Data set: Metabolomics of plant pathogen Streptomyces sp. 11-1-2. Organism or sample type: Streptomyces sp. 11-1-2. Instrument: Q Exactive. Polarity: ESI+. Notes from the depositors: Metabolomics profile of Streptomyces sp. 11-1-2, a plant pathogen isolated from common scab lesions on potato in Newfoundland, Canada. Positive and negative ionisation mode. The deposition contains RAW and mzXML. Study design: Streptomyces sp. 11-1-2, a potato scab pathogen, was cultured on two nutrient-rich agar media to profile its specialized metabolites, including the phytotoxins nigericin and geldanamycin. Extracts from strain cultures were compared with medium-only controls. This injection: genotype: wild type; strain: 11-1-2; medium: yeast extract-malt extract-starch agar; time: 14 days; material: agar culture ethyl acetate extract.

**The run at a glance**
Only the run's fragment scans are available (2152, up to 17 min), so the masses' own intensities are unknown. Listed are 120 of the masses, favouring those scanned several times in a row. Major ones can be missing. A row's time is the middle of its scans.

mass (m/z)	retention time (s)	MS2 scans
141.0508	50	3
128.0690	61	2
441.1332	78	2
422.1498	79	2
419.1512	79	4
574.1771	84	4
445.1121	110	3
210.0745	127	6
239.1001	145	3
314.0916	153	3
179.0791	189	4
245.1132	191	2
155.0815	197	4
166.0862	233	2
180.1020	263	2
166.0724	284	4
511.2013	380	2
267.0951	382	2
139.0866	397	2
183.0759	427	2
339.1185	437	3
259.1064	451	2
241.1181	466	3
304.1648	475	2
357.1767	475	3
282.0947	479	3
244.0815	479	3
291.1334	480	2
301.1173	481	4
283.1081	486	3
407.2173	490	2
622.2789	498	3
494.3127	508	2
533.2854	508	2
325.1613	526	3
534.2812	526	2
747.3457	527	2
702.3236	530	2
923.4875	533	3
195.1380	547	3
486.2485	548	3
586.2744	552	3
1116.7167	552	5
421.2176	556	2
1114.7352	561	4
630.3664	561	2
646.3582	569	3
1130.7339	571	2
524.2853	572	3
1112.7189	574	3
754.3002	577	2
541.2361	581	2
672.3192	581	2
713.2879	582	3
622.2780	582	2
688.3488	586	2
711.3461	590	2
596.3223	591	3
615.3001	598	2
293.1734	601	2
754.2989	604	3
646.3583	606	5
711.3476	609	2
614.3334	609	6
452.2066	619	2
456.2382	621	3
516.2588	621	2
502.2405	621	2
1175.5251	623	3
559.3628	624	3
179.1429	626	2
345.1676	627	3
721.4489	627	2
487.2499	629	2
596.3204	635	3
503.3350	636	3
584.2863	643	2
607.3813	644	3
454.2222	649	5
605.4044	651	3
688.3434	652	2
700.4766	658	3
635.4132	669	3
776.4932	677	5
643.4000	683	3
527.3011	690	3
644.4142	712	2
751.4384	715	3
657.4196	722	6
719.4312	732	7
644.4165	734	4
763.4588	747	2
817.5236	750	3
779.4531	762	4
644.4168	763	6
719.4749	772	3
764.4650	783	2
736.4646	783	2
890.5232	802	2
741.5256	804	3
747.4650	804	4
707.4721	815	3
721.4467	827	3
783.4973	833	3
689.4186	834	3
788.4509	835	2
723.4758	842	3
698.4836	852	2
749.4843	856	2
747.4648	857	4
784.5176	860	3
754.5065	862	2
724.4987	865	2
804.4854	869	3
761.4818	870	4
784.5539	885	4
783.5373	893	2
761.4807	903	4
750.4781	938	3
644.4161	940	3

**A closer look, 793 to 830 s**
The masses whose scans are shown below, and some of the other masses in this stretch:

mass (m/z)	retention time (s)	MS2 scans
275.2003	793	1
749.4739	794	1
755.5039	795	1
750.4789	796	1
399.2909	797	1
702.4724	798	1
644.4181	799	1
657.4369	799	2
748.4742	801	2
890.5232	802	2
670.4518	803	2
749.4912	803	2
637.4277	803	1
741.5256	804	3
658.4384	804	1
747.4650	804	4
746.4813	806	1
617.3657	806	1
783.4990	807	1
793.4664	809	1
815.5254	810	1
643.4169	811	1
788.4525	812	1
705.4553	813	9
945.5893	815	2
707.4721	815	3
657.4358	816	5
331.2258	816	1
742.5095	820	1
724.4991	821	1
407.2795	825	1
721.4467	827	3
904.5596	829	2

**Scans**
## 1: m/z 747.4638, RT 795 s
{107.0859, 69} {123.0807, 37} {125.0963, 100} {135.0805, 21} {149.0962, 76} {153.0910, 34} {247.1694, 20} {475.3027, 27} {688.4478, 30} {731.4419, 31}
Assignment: By mass alone: 149.0962 C10H13O+, 135.0805 C9H11O+, 125.0963 C8H13O+, 123.0807 C8H11O+, 107.0859 C8H11+. Formula candidates: C37H67N2O13+ 0.21; C40H68NaO11+ 0.16. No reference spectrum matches.

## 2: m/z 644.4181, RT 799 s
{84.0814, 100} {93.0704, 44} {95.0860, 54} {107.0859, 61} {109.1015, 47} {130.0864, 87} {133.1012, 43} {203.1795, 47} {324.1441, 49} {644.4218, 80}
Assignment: By mass alone: 133.1012 C10H13+, 130.0864 C6H12NO2+, 109.1015 C8H13+, 107.0859 C8H11+, 95.0860 C7H11+, 93.0704 C7H9+, 84.0814 C5H10N+. Often a marker: 84.0814 (lysine or pipecolate immonium); isomers are possible. Formula: undetermined. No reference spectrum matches.

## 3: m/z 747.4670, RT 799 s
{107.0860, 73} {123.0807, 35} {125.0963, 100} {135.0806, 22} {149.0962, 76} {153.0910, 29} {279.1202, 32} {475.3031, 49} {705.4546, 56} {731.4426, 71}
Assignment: By mass alone: 149.0962 C10H13O+, 135.0806 C9H11O+, 125.0963 C8H13O+, 123.0807 C8H11O+, 107.0860 C8H11+. Formula: undetermined. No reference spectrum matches.

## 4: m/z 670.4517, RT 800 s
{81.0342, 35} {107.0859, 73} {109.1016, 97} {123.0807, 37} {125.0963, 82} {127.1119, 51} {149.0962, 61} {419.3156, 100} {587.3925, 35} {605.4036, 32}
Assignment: Ion formula probably C36H64NO10+.
Fragment ions:
  m/z 419.3156 C26H43O4+
  m/z 149.0962 C10H13O+
  m/z 127.1119 C8H15O+
  m/z 125.0963 C8H13O+
  m/z 123.0807 C8H11O+
  m/z 109.1016 C8H13+
  m/z 107.0859 C8H11+
  m/z 81.0342 C5H5O+

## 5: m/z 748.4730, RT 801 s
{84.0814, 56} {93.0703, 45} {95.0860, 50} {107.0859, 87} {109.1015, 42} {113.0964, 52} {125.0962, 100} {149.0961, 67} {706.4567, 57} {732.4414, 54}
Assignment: By mass alone: 149.0961 C10H13O+, 125.0962 C8H13O+, 113.0964 C7H13O+, 109.1015 C8H13+, 107.0859 C8H11+, 95.0860 C7H11+, 93.0703 C7H9+, 84.0814 C5H10N+. Often a marker: 84.0814 (lysine or pipecolate immonium); isomers are possible. Formula: undetermined. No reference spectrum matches.

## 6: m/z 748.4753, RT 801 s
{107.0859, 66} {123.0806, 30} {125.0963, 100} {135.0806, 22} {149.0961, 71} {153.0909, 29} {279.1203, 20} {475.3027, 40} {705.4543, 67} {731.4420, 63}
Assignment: By mass alone: 149.0961 C10H13O+, 135.0806 C9H11O+, 125.0963 C8H13O+, 123.0806 C8H11O+, 107.0859 C8H11+. Formula: undetermined. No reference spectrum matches.

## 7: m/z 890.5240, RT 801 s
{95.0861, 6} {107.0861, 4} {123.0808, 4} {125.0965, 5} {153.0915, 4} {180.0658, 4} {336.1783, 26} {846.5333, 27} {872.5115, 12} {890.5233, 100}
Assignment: By mass alone: 153.0915 C9H13O2+, 125.0965 C8H13O+, 123.0808 C8H11O+, 107.0861 C8H11+, 95.0861 C7H11+. Formula: undetermined. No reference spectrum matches.

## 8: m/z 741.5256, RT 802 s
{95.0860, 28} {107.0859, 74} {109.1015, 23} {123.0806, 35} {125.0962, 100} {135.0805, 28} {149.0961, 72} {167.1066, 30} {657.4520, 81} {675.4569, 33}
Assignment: Ion formula probably C40H73N2O10+.
Fragment ions:
  m/z 167.1066 C10H15O2+
  m/z 149.0961 C10H13O+
  m/z 135.0805 C9H11O+
  m/z 125.0962 C8H13O+
  m/z 123.0806 C8H11O+
  m/z 109.1015 C8H13+
  m/z 107.0859 C8H11+
  m/z 95.0860 C7H11+

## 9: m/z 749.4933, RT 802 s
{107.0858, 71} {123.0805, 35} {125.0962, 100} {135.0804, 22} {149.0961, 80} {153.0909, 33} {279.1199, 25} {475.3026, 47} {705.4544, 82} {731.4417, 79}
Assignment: By mass alone: 149.0961 C10H13O+, 135.0804 C9H11O+, 125.0962 C8H13O+, 123.0805 C8H11O+, 107.0858 C8H11+. Formula: undetermined. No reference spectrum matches.

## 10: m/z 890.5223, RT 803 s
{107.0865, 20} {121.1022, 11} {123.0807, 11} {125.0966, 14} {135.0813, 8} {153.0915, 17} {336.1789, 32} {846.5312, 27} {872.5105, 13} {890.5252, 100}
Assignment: By mass alone: 153.0915 C9H13O2+, 125.0966 C8H13O+, 123.0807 C8H11O+. Formula: undetermined. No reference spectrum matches.

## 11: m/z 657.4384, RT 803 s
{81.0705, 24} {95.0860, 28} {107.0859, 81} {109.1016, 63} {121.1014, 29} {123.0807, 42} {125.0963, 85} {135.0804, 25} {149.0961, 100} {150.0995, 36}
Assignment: [M+H]+ of C39H60O8; a weak lead is C=CC=CCCC1OC2CCC3(C)OC4C(O)CC5(C)OC(CCC=C(C)C(C)=CC=O)C(C)CC5OC4CC3OC2CCC1(C)O or something close to it.
Fragment ions:
  m/z 149.0961 C10H13O+
  m/z 135.0804 C9H11O+
  m/z 125.0963 C8H13O+
  m/z 123.0807 C8H11O+
  m/z 121.1014 C9H13+
  m/z 109.1016 C8H13+
  m/z 107.0859 C8H11+
  m/z 95.0860 C7H11+
  m/z 81.0705 C6H9+
Possible structures for C39H60O8 [M+H]+ (probability):
  C=CC=CCCC1OC2CCC3(C)OC4C(O)CC5(C)OC(CCC=C(C)C(C)=CC=O)C(C)CC5OC4CC3OC2CCC1(C)O 21%
  C=CC=CCCC1CC(C)(O)CC2OC3CC4OC5CC(C)C(CCC=C(C)C(C)=CC=O)OC5(C)CC(O)C4OC3(C)CCC2O1 10%
  none of these 69%

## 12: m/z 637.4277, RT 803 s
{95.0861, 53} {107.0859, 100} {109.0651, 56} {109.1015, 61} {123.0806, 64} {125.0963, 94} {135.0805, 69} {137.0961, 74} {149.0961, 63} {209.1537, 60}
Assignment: Formula candidates: C40H61O4S+ 0.52; C34H62NaO9+ 0.17. Top candidate: [M+H]+ of C40H60O4S. Under C40H61O4S+: fragments: 209.1537 C13H21O2+, 149.0961 C10H13O+, 137.0961 C9H13O+, 135.0805 C9H11O+, 125.0963 C8H13O+, 123.0806 C8H11O+, 109.1015 C8H13+, 109.0651 C7H9O+, 107.0859 C8H11+, 95.0861 C7H11+. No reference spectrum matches.

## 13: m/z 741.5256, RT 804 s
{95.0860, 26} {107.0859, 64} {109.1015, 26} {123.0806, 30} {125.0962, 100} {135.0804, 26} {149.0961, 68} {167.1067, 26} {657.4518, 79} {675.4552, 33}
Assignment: Ion formula probably C40H73N2O10+.
Fragment ions:
  m/z 167.1067 C10H15O2+
  m/z 149.0961 C10H13O+
  m/z 135.0804 C9H11O+
  m/z 125.0962 C8H13O+
  m/z 123.0806 C8H11O+
  m/z 109.1015 C8H13+
  m/z 107.0859 C8H11+
  m/z 95.0860 C7H11+

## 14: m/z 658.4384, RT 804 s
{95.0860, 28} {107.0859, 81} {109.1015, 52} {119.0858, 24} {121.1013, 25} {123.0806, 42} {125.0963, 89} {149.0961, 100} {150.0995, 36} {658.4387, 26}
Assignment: Ion formula probably C39H61O8+. What was isolated is the M+1 isotope of that ion.

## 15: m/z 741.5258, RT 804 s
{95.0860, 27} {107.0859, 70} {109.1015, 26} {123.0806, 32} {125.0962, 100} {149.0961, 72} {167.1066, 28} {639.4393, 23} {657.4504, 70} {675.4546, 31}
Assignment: Ion formula probably C40H73N2O10+.
Fragment ions:
  m/z 639.4393 C38H59N2O6+
  m/z 167.1066 C10H15O2+
  m/z 149.0961 C10H13O+
  m/z 125.0962 C8H13O+
  m/z 123.0806 C8H11O+
  m/z 109.1015 C8H13+
  m/z 107.0859 C8H11+
  m/z 95.0860 C7H11+

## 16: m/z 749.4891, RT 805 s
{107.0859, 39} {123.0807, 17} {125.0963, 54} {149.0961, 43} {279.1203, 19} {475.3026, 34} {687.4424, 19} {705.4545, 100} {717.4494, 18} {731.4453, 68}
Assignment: By mass alone: 149.0961 C10H13O+, 125.0963 C8H13O+, 123.0807 C8H11O+, 107.0859 C8H11+. Formula: undetermined. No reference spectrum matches.

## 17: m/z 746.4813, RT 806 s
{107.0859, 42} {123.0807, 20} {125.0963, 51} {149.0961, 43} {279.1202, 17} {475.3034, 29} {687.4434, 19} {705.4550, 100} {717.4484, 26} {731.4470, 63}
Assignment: By mass alone: 149.0961 C10H13O+, 125.0963 C8H13O+, 123.0807 C8H11O+, 107.0859 C8H11+. Formula: undetermined. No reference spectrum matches.

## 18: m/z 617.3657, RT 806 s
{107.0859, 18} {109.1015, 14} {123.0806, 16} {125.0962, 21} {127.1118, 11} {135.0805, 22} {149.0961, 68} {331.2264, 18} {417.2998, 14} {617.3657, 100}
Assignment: C33H54NaO9+; most likely C33H54O9 as [M+Na]+. No structure assigned. Another ion of the same compound would help confirm this.
Fragment ions:
  m/z 617.3657 C33H54NaO9+ (precursor)
  m/z 417.2998 C26H41O4+
  m/z 331.2264 C21H31O3+
  m/z 149.0961 C10H13O+
  m/z 135.0805 C9H11O+
  m/z 127.1118 C8H15O+
  m/z 125.0962 C8H13O+
  m/z 123.0806 C8H11O+
  m/z 109.1015 C8H13+
  m/z 107.0859 C8H11+

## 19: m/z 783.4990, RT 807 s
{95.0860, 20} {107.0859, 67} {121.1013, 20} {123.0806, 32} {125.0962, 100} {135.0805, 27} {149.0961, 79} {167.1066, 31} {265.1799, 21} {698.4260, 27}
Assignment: By mass alone: 149.0961 C10H13O+, 135.0805 C9H11O+, 125.0962 C8H13O+, 123.0806 C8H11O+, 121.1013 C9H13+, 107.0859 C8H11+, 95.0860 C7H11+. Formula: undetermined. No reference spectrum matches.

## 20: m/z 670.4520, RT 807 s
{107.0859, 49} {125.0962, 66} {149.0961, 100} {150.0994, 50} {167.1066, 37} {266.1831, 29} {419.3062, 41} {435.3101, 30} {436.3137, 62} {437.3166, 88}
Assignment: C36H64NO10+; most likely C36H60O10 as [M+NH4]+. No structure assigned.

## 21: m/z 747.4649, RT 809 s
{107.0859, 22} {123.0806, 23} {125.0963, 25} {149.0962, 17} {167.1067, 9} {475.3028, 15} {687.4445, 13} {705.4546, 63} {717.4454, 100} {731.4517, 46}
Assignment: Composition C40H68NaO11+; not identified further. Another ion of the same compound would help confirm this.
Fragment ions:
  m/z 705.4546 C38H66NaO10+
  m/z 687.4445 C38H64NaO9+
  m/z 475.3028 C26H44NaO6+
  m/z 167.1067 C10H15O2+
  m/z 149.0962 C10H13O+
  m/z 125.0963 C8H13O+
  m/z 123.0806 C8H11O+
  m/z 107.0859 C8H11+

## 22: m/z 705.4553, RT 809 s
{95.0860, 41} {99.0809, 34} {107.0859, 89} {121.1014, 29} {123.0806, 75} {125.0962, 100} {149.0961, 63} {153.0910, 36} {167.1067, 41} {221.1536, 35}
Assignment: Ion formula probably C40H65O10+.
Fragment ions:
  m/z 221.1536 C14H21O2+
  m/z 167.1067 C10H15O2+
  m/z 153.0910 C9H13O2+
  m/z 149.0961 C10H13O+
  m/z 125.0962 C8H13O+
  m/z 123.0806 C8H11O+
  m/z 121.1014 C9H13+
  m/z 107.0859 C8H11+
  m/z 99.0809 C6H11O+
  m/z 95.0860 C7H11+

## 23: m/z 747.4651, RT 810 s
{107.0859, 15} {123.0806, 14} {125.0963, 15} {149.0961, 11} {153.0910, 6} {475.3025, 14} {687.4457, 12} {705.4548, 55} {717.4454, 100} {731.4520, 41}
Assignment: Composition C40H68NaO11+; not identified further. Another ion of the same compound would help confirm this.

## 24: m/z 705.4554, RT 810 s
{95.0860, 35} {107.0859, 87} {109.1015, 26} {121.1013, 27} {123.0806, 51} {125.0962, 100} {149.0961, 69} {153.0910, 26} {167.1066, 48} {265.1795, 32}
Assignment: Ion formula probably C40H65O10+.
Fragment ions:
  m/z 265.1795 C16H25O3+
  m/z 167.1066 C10H15O2+
  m/z 153.0910 C9H13O2+
  m/z 149.0961 C10H13O+
  m/z 125.0962 C8H13O+
  m/z 123.0806 C8H11O+
  m/z 121.1013 C9H13+
  m/z 109.1015 C8H13+
  m/z 107.0859 C8H11+
  m/z 95.0860 C7H11+

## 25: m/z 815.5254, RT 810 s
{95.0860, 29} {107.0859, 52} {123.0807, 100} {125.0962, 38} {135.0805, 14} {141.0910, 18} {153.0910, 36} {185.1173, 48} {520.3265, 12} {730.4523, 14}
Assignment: By mass alone: 141.0910 C8H13O2+, 135.0805 C9H11O+, 125.0962 C8H13O+, 123.0807 C8H11O+, 107.0859 C8H11+, 95.0860 C7H11+. Formula: undetermined. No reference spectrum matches.

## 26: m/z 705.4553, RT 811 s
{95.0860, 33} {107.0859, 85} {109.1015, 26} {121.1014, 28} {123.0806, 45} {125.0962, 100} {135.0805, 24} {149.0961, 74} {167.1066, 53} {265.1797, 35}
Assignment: Ion formula probably C40H65O10+.
Fragment ions:
  m/z 265.1797 C16H25O3+
  m/z 167.1066 C10H15O2+
  m/z 149.0961 C10H13O+
  m/z 135.0805 C9H11O+
  m/z 125.0962 C8H13O+
  m/z 123.0806 C8H11O+
  m/z 121.1014 C9H13+
  m/z 109.1015 C8H13+
  m/z 107.0859 C8H11+
  m/z 95.0860 C7H11+

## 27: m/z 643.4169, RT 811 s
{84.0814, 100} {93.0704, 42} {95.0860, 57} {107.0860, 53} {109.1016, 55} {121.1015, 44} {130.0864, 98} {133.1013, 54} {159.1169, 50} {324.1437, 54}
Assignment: By mass alone: 159.1169 C12H15+, 133.1013 C10H13+, 130.0864 C6H12NO2+, 121.1015 C9H13+, 109.1016 C8H13+, 107.0860 C8H11+, 95.0860 C7H11+, 93.0704 C7H9+, 84.0814 C5H10N+. Often a marker: 84.0814 (lysine or pipecolate immonium); isomers are possible. Formula candidates: C33H59N2O10+ 0.33. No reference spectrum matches.

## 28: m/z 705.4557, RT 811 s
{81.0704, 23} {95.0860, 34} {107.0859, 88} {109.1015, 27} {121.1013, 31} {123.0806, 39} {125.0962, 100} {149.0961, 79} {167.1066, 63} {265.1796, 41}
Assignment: Ion formula probably C40H65O10+.
Fragment ions:
  m/z 265.1796 C16H25O3+
  m/z 167.1066 C10H15O2+
  m/z 149.0961 C10H13O+
  m/z 125.0962 C8H13O+
  m/z 123.0806 C8H11O+
  m/z 121.1013 C9H13+
  m/z 109.1015 C8H13+
  m/z 107.0859 C8H11+
  m/z 95.0860 C7H11+
  m/z 81.0704 C6H9+

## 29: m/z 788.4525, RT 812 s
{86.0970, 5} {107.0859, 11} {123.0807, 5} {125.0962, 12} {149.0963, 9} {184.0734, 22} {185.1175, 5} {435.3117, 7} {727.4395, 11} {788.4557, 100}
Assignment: By mass alone: 149.0963 C10H13O+, 125.0962 C8H13O+, 123.0807 C8H11O+, 107.0859 C8H11+, 86.0970 C5H12N+. Formula: undetermined. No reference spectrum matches.

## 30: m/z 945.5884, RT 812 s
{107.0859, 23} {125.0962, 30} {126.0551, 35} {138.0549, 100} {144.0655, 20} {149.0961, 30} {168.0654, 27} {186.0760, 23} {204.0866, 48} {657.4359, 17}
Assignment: C48H85N2O16+; most likely C48H81NO16 as [M+NH4]+. No structure assigned. Likely class: Organooxygen compounds.
Fragment ions:
  m/z 204.0866 C8H14NO5+
  m/z 186.0760 C8H12NO4+
  m/z 168.0654 C8H10NO3+
  m/z 149.0961 C10H13O+
  m/z 144.0655 C6H10NO3+
  m/z 138.0549 C7H8NO2+
  m/z 126.0551 C6H8NO2+
  m/z 125.0962 C8H13O+
  m/z 107.0859 C8H11+

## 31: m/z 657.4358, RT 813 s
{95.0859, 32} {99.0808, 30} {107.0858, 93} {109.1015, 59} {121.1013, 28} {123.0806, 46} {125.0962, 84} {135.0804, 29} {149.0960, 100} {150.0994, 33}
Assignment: [M+H]+ of C39H60O8; a weak lead is C=CC=CCCC1OC2CCC3(C)OC4C(O)CC5(C)OC(CCC=C(C)C(C)=CC=O)C(C)CC5OC4CC3OC2CCC1(C)O or something close to it.
Fragment ions:
  m/z 149.0960 C10H13O+
  m/z 135.0804 C9H11O+
  m/z 125.0962 C8H13O+
  m/z 123.0806 C8H11O+
  m/z 121.1013 C9H13+
  m/z 109.1015 C8H13+
  m/z 107.0858 C8H11+
  m/z 99.0808 C6H11O+
  m/z 95.0859 C7H11+
Possible structures for C39H60O8 [M+H]+ (probability):
  C=CC=CCCC1OC2CCC3(C)OC4C(O)CC5(C)OC(CCC=C(C)C(C)=CC=O)C(C)CC5OC4CC3OC2CCC1(C)O 21%
  C=CC=CCCC1CC(C)(O)CC2OC3CC4OC5CC(C)C(CCC=C(C)C(C)=CC=O)OC5(C)CC(O)C4OC3(C)CCC2O1 10%
  none of these 69%

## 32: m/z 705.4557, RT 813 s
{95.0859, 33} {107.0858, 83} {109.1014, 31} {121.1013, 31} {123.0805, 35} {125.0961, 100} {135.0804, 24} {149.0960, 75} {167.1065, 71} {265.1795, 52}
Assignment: Ion formula probably C40H65O10+.
Fragment ions:
  m/z 265.1795 C16H25O3+
  m/z 167.1065 C10H15O2+
  m/z 149.0960 C10H13O+
  m/z 135.0804 C9H11O+
  m/z 125.0961 C8H13O+
  m/z 123.0805 C8H11O+
  m/z 121.1013 C9H13+
  m/z 109.1014 C8H13+
  m/z 107.0858 C8H11+
  m/z 95.0859 C7H11+

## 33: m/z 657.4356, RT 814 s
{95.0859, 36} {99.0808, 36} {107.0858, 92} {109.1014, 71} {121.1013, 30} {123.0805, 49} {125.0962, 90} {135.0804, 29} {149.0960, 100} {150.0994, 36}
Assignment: [M+H]+ of C39H60O8; a weak lead is C=CC=CCCC1OC2CCC3(C)OC4C(O)CC5(C)OC(CCC=C(C)C(C)=CC=O)C(C)CC5OC4CC3OC2CCC1(C)O or something close to it.
Fragment ions:
  m/z 149.0960 C10H13O+
  m/z 135.0804 C9H11O+
  m/z 125.0962 C8H13O+
  m/z 123.0805 C8H11O+
  m/z 121.1013 C9H13+
  m/z 109.1014 C8H13+
  m/z 107.0858 C8H11+
  m/z 99.0808 C6H11O+
  m/z 95.0859 C7H11+
Possible structures for C39H60O8 [M+H]+ (probability):
  C=CC=CCCC1OC2CCC3(C)OC4C(O)CC5(C)OC(CCC=C(C)C(C)=CC=O)C(C)CC5OC4CC3OC2CCC1(C)O 21%
  C=CC=CCCC1CC(C)(O)CC2OC3CC4OC5CC(C)C(CCC=C(C)C(C)=CC=O)OC5(C)CC(O)C4OC3(C)CCC2O1 10%
  none of these 69%

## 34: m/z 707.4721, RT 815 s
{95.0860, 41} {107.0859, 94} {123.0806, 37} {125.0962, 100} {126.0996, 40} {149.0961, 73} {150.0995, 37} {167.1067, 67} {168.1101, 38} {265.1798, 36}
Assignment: C40H67O10+; most likely C40H66O10 as [M+H]+. No structure assigned.
Fragment ions:
  m/z 265.1798 C16H25O3+
  m/z 167.1067 C10H15O2+
  m/z 149.0961 C10H13O+
  m/z 125.0962 C8H13O+
  m/z 123.0806 C8H11O+
  m/z 107.0859 C8H11+
  m/z 95.0860 C7H11+
Possible structures (probability):
  Nigericin, COC1CC(CC2CCC(C)C(C(C)C(=O)O)O2)OC2(OC(C)(C3CCC(C)(C4OC(C5OC(O)(CO)C(C)CC5C)CC4C)O3)CC2C)C1C as [M+H-H2O]+ 18%
  COC1CC(CC2CCC(C)C(C(C)C(=O)O)O2)OC2(OC(C)(C3CCC(C)(C4OC(C5OC(C=O)C(C)CC5C)CC4C)O3)CC2C)C1C as [M+H]+ 6%
  none of these 76%

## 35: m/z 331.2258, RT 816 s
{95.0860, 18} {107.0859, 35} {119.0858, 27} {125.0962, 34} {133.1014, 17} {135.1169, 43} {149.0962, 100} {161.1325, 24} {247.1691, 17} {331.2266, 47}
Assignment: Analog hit: FA 18:4;O | [M+H-H2O]+ | delta +56.0262 | +C3H4O. That gives C21H31O3+. The scaffold is a hypothesis.
Fragment ions:
  m/z 331.2266 C21H31O3+ (precursor)
  m/z 161.1325 C12H17+
  m/z 149.0962 C10H13O+
  m/z 135.1169 C10H15+
  m/z 133.1014 C10H13+
  m/z 125.0962 C8H13O+
  m/z 119.0858 C9H11+
  m/z 107.0859 C8H11+
  m/z 95.0860 C7H11+

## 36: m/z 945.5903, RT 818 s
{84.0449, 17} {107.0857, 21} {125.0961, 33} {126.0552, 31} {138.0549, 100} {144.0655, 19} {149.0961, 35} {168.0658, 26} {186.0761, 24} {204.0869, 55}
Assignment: C48H85N2O16+; most likely C48H81NO16 as [M+NH4]+. No structure assigned. Likely class: Organooxygen compounds.
Fragment ions:
  m/z 204.0869 C8H14NO5+
  m/z 186.0761 C8H12NO4+
  m/z 168.0658 C8H10NO3+
  m/z 149.0961 C10H13O+
  m/z 144.0655 C6H10NO3+
  m/z 138.0549 C7H8NO2+
  m/z 126.0552 C6H8NO2+
  m/z 125.0961 C8H13O+
  m/z 107.0857 C8H11+
  m/z 84.0449 C4H6NO+

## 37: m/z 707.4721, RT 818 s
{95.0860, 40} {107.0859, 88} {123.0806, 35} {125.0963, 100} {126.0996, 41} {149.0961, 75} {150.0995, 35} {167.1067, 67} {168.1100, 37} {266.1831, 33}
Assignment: C40H67O10+; most likely C40H66O10 as [M+H]+. No structure assigned.
Fragment ions:
  m/z 167.1067 C10H15O2+
  m/z 149.0961 C10H13O+
  m/z 125.0963 C8H13O+
  m/z 123.0806 C8H11O+
  m/z 107.0859 C8H11+
  m/z 95.0860 C7H11+
Possible structures (probability):
  Nigericin, COC1CC(CC2CCC(C)C(C(C)C(=O)O)O2)OC2(OC(C)(C3CCC(C)(C4OC(C5OC(O)(CO)C(C)CC5C)CC4C)O3)CC2C)C1C as [M+H-H2O]+ 18%
  COC1CC(CC2CCC(C)C(C(C)C(=O)O)O2)OC2(OC(C)(C3CCC(C)(C4OC(C5OC(C=O)C(C)CC5C)CC4C)O3)CC2C)C1C as [M+H]+ 6%
  none of these 76%

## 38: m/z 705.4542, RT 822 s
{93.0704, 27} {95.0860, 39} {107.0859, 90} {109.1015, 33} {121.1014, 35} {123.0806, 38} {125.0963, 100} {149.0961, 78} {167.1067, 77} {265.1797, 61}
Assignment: Ion formula probably C40H65O10+.
Fragment ions:
  m/z 265.1797 C16H25O3+
  m/z 167.1067 C10H15O2+
  m/z 149.0961 C10H13O+
  m/z 125.0963 C8H13O+
  m/z 123.0806 C8H11O+
  m/z 121.1014 C9H13+
  m/z 109.1015 C8H13+
  m/z 107.0859 C8H11+
  m/z 95.0860 C7H11+
  m/z 93.0704 C7H9+

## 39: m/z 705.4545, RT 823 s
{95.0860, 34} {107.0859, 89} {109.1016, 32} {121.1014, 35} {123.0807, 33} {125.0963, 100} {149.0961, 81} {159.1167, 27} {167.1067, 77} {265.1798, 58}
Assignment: Ion formula probably C40H65O10+.
Fragment ions:
  m/z 265.1798 C16H25O3+
  m/z 167.1067 C10H15O2+
  m/z 159.1167 C12H15+
  m/z 149.0961 C10H13O+
  m/z 125.0963 C8H13O+
  m/z 123.0807 C8H11O+
  m/z 121.1014 C9H13+
  m/z 109.1016 C8H13+
  m/z 107.0859 C8H11+
  m/z 95.0860 C7H11+

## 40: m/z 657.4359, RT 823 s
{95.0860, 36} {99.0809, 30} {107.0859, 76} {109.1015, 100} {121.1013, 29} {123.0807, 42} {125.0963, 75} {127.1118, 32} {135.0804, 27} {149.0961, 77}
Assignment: [M+H]+ of C39H60O8; a weak lead is C=CC=CCCC1OC2CCC3(C)OC4C(O)CC5(C)OC(CCC=C(C)C(C)=CC=O)C(C)CC5OC4CC3OC2CCC1(C)O or something close to it.
Fragment ions:
  m/z 149.0961 C10H13O+
  m/z 135.0804 C9H11O+
  m/z 127.1118 C8H15O+
  m/z 125.0963 C8H13O+
  m/z 123.0807 C8H11O+
  m/z 121.1013 C9H13+
  m/z 109.1015 C8H13+
  m/z 107.0859 C8H11+
  m/z 99.0809 C6H11O+
  m/z 95.0860 C7H11+
Possible structures for C39H60O8 [M+H]+ (probability):
  C=CC=CCCC1OC2CCC3(C)OC4C(O)CC5(C)OC(CCC=C(C)C(C)=CC=O)C(C)CC5OC4CC3OC2CCC1(C)O 21%
  C=CC=CCCC1CC(C)(O)CC2OC3CC4OC5CC(C)C(CCC=C(C)C(C)=CC=O)OC5(C)CC(O)C4OC3(C)CCC2O1 10%
  none of these 69%

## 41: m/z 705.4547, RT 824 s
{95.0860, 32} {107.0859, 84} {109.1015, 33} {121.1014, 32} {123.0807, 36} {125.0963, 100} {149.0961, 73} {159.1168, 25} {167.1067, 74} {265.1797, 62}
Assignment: Ion formula probably C40H65O10+.
Fragment ions:
  m/z 265.1797 C16H25O3+
  m/z 167.1067 C10H15O2+
  m/z 159.1168 C12H15+
  m/z 149.0961 C10H13O+
  m/z 125.0963 C8H13O+
  m/z 123.0807 C8H11O+
  m/z 121.1014 C9H13+
  m/z 109.1015 C8H13+
  m/z 107.0859 C8H11+
  m/z 95.0860 C7H11+

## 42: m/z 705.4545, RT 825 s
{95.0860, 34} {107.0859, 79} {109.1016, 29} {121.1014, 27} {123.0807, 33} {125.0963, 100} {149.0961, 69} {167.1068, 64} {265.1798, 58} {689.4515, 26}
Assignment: Ion formula probably C40H65O10+.
Fragment ions:
  m/z 265.1798 C16H25O3+
  m/z 167.1068 C10H15O2+
  m/z 149.0961 C10H13O+
  m/z 125.0963 C8H13O+
  m/z 123.0807 C8H11O+
  m/z 121.1014 C9H13+
  m/z 109.1016 C8H13+
  m/z 107.0859 C8H11+
  m/z 95.0860 C7H11+

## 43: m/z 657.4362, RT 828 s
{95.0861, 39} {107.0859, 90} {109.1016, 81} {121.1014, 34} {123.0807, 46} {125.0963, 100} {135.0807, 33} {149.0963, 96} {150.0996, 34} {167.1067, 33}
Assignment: [M+H]+ of C39H60O8; a weak lead is C=CC=CCCC1OC2CCC3(C)OC4C(O)CC5(C)OC(CCC=C(C)C(C)=CC=O)C(C)CC5OC4CC3OC2CCC1(C)O or something close to it.
Fragment ions:
  m/z 167.1067 C10H15O2+
  m/z 149.0963 C10H13O+
  m/z 135.0807 C9H11O+
  m/z 125.0963 C8H13O+
  m/z 123.0807 C8H11O+
  m/z 121.1014 C9H13+
  m/z 109.1016 C8H13+
  m/z 107.0859 C8H11+
  m/z 95.0861 C7H11+
Possible structures for C39H60O8 [M+H]+ (probability):
  C=CC=CCCC1OC2CCC3(C)OC4C(O)CC5(C)OC(CCC=C(C)C(C)=CC=O)C(C)CC5OC4CC3OC2CCC1(C)O 21%
  C=CC=CCCC1CC(C)(O)CC2OC3CC4OC5CC(C)C(CCC=C(C)C(C)=CC=O)OC5(C)CC(O)C4OC3(C)CCC2O1 10%
  none of these 69%

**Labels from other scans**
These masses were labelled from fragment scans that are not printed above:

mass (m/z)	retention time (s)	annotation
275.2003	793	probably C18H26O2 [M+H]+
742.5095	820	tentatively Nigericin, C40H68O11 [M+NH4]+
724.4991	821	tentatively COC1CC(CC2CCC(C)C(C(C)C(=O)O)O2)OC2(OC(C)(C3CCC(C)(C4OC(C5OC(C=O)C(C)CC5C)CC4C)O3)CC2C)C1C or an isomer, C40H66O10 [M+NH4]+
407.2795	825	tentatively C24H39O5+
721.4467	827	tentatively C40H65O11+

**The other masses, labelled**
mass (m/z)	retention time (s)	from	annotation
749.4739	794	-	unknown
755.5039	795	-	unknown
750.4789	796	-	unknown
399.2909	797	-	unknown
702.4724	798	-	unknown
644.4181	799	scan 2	unknown
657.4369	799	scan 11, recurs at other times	tentatively C=CC=CCCC1OC2CCC3(C)OC4C(O)CC5(C)OC(CCC=C(C)C(C)=CC=O)C(C)CC5OC4CC3OC2CCC1(C)O or an isomer, C39H60O8 [M+H]+ (perhaps background, or a peak's tail)
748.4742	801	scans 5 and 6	unknown
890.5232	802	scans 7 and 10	unknown
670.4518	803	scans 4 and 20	probably C36H60O10 [M+NH4]+
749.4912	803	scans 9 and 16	unknown
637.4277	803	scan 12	unknown
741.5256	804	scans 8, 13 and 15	tentatively C40H73N2O10+
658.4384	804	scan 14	perhaps an isotope peak of C39H61O8+
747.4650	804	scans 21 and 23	probably C40H68NaO11+
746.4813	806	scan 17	unknown
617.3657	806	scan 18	probably C33H54O9 [M+Na]+
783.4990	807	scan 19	unknown
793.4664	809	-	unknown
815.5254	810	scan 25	unknown
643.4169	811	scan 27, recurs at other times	unknown (perhaps background, or a peak's tail)
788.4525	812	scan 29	unknown
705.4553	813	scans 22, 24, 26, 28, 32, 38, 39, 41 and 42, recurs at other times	tentatively C40H65O10+ (perhaps background, or a peak's tail)
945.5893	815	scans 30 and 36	probably C48H81NO16 [M+NH4]+
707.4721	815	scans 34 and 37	probably C40H66O10 [M+H]+
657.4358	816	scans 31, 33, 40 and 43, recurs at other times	tentatively C=CC=CCCC1OC2CCC3(C)OC4C(O)CC5(C)OC(CCC=C(C)C(C)=CC=O)C(C)CC5OC4CC3OC2CCC1(C)O or an isomer, C39H60O8 [M+H]+ (perhaps background, or a peak's tail)
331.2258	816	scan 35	C21H31O3+
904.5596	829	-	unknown